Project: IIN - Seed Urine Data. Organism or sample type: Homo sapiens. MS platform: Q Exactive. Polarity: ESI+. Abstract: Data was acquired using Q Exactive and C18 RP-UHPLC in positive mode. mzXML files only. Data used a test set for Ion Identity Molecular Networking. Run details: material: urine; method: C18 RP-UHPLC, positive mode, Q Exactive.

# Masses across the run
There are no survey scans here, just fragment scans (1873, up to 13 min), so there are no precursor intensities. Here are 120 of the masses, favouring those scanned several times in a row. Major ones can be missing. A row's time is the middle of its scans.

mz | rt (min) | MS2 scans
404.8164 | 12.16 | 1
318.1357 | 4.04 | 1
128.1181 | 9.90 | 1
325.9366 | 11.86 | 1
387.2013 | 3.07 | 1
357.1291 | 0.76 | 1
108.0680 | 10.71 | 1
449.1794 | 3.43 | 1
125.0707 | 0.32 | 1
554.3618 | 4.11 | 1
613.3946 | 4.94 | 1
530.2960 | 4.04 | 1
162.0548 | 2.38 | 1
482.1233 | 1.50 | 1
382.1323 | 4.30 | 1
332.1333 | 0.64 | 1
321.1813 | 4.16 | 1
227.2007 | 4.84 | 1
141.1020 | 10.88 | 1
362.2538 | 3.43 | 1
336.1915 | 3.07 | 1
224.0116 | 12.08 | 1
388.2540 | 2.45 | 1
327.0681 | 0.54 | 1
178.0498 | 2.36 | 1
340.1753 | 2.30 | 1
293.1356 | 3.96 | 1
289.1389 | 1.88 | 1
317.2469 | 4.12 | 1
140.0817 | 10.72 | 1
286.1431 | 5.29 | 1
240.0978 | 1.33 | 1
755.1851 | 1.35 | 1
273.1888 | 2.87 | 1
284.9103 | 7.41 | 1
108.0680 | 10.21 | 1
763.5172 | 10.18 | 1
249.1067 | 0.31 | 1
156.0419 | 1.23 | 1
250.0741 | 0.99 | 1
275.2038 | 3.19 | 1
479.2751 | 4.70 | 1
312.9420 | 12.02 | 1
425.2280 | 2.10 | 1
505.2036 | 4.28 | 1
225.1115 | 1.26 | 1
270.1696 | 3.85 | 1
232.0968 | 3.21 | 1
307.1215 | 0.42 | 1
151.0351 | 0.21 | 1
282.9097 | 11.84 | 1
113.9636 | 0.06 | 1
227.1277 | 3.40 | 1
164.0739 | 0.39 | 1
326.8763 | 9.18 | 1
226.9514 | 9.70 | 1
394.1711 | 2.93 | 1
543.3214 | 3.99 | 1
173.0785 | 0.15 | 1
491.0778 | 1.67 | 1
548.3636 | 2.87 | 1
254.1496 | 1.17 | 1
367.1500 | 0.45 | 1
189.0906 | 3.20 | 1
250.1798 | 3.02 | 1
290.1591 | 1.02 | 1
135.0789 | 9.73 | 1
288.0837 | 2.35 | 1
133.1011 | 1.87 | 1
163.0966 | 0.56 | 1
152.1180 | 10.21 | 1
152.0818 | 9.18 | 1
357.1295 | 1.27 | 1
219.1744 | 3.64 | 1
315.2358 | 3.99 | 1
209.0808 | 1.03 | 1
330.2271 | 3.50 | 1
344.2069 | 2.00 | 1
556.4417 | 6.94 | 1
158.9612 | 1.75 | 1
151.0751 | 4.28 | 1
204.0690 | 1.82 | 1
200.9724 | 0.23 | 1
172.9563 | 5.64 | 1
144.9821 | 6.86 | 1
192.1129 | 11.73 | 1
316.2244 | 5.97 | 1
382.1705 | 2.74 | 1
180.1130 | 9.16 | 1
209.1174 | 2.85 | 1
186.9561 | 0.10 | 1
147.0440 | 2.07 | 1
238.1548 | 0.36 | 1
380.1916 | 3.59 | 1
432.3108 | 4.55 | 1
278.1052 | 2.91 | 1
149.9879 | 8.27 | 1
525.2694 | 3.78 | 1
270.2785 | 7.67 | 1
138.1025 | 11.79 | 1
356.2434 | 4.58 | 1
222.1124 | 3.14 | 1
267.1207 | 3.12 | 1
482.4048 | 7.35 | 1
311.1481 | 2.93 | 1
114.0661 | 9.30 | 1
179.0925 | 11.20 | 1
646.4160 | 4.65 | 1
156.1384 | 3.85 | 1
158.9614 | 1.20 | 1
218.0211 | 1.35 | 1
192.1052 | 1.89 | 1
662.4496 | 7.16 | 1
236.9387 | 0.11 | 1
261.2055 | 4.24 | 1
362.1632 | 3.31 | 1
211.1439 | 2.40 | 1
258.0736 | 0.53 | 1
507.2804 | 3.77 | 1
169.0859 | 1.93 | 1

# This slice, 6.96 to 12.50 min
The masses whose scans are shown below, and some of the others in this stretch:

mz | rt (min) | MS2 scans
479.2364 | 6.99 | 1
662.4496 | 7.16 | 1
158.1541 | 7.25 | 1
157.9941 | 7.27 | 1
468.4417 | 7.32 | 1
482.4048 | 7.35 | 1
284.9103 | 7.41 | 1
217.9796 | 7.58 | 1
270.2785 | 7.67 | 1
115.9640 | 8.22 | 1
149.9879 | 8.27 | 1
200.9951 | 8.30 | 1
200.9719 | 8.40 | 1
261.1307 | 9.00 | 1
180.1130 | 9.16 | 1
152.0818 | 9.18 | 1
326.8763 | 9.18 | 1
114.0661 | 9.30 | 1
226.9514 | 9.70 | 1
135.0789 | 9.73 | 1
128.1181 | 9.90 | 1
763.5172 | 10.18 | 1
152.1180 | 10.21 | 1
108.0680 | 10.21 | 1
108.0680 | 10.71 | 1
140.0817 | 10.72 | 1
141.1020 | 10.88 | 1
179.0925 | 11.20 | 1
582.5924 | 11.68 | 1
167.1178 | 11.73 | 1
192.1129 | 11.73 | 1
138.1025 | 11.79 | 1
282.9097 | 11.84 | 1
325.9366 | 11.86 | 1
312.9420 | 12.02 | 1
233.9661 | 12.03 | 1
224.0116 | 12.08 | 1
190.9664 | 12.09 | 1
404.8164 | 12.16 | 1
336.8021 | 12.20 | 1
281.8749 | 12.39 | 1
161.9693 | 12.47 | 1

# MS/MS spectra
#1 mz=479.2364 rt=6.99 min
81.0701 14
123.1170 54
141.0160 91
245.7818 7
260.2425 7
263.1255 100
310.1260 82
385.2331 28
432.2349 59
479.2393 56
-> Fragments with one fitting formula: 123.1170 C9H15+, 81.0701 C6H9+.

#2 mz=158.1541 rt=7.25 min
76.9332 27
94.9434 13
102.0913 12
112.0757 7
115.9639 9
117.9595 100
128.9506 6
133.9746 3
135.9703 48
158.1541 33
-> Ion formula probably C9H20NO+. Some main peaks are unassigned, so the spectrum may be mixed.

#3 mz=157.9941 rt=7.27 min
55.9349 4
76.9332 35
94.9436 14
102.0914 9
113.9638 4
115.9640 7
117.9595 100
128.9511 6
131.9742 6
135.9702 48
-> Reads as inorganic or metal-containing ion.

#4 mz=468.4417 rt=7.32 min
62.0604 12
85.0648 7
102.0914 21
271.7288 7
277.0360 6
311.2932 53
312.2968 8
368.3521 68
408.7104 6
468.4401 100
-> Tentatively CCCCCCCCCCCCCCCCCC(=O)OCCN1C(C)(C)CC(O)CC1(C)C or a related isomer (C29H57NO3, [M+H]+). Likely class: Fatty Acyls.
Peak assignments:
- 468.4401: C29H58NO3+ (precursor)
- 368.3521: C23H46NO2+
- 311.2932: C20H39O2+
- 102.0914: C5H12NO+
- 85.0648: C5H9O+
- 62.0604: C2H8NO+

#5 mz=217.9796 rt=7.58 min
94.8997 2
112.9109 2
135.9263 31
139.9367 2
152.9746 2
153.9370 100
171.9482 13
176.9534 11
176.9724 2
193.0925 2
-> Reads as inorganic or metal-containing ion.

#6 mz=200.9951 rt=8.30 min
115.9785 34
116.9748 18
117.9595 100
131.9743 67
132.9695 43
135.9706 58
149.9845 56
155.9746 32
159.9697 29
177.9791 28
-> Reads as inorganic or metal-containing ion.

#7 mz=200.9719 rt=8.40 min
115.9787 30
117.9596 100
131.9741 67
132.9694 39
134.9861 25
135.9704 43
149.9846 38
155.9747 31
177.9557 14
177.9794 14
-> Reads as inorganic or metal-containing ion.

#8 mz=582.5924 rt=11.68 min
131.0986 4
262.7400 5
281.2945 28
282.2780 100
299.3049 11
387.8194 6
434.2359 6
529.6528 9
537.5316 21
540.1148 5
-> Ranked ion formulas (unconfirmed): C36H76N3O2+, score 0.11.

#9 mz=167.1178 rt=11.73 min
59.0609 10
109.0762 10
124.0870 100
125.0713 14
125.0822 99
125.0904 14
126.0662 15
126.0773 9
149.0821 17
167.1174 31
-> Ion formula probably C9H15N2O+. Another ion of the same compound would help confirm this.

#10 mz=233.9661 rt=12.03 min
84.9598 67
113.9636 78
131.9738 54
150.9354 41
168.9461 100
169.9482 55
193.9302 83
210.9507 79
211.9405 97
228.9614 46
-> Reads as inorganic or metal-containing ion.

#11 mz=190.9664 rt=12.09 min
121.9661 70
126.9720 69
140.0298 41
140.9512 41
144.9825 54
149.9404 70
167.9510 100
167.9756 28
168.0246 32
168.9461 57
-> Reads as inorganic or metal-containing ion.

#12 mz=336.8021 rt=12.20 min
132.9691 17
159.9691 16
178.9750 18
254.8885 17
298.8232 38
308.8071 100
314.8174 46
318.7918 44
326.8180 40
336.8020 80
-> Reads as inorganic or metal-containing ion.

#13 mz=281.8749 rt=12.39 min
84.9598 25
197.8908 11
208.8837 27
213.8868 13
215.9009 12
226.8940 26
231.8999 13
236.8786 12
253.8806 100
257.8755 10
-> Reads as inorganic or metal-containing ion.

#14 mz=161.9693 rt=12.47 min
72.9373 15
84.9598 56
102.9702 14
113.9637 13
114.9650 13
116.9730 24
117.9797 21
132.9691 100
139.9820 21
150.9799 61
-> Reads as inorganic or metal-containing ion.

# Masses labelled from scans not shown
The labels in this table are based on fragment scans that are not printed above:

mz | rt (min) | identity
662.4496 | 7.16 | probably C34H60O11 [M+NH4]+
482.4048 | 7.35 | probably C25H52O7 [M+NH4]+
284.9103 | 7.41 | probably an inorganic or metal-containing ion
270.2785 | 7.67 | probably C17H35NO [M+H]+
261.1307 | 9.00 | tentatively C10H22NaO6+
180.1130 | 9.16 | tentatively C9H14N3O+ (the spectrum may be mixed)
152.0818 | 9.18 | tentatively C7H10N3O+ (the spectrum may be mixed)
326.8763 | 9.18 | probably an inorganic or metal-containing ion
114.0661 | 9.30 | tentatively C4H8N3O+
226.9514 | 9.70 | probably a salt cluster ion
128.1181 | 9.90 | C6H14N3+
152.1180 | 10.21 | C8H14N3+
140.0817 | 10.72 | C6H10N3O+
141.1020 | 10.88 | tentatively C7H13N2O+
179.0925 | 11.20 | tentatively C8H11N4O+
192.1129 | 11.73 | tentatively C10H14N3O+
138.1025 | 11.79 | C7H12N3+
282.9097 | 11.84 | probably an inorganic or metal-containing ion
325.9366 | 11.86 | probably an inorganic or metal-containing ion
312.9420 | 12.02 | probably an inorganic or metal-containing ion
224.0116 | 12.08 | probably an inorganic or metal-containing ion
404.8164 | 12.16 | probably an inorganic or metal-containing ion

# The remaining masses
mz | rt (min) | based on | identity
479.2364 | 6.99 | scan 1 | unknown
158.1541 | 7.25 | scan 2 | tentatively C9H20NO+ (the spectrum may be mixed)
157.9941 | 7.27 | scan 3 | probably an inorganic or metal-containing ion
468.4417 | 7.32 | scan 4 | tentatively CCCCCCCCCCCCCCCCCC(=O)OCCN1C(C)(C)CC(O)CC1(C)C or an isomer, C29H57NO3 [M+H]+, usually a lab contaminant
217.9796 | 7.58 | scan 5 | probably an inorganic or metal-containing ion
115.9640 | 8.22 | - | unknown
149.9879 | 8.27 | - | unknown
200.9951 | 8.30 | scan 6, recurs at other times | probably an inorganic or metal-containing ion (perhaps background, or a peak's tail)
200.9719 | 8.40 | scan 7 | probably an inorganic or metal-containing ion
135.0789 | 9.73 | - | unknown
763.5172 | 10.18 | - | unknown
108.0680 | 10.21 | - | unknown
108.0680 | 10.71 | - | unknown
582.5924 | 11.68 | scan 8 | unknown
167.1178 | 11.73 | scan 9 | tentatively C9H15N2O+
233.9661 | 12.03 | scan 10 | probably an inorganic or metal-containing ion
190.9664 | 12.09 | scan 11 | probably an inorganic or metal-containing ion
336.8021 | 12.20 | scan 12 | probably an inorganic or metal-containing ion
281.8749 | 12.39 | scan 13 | probably an inorganic or metal-containing ion
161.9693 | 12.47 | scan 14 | probably an inorganic or metal-containing ion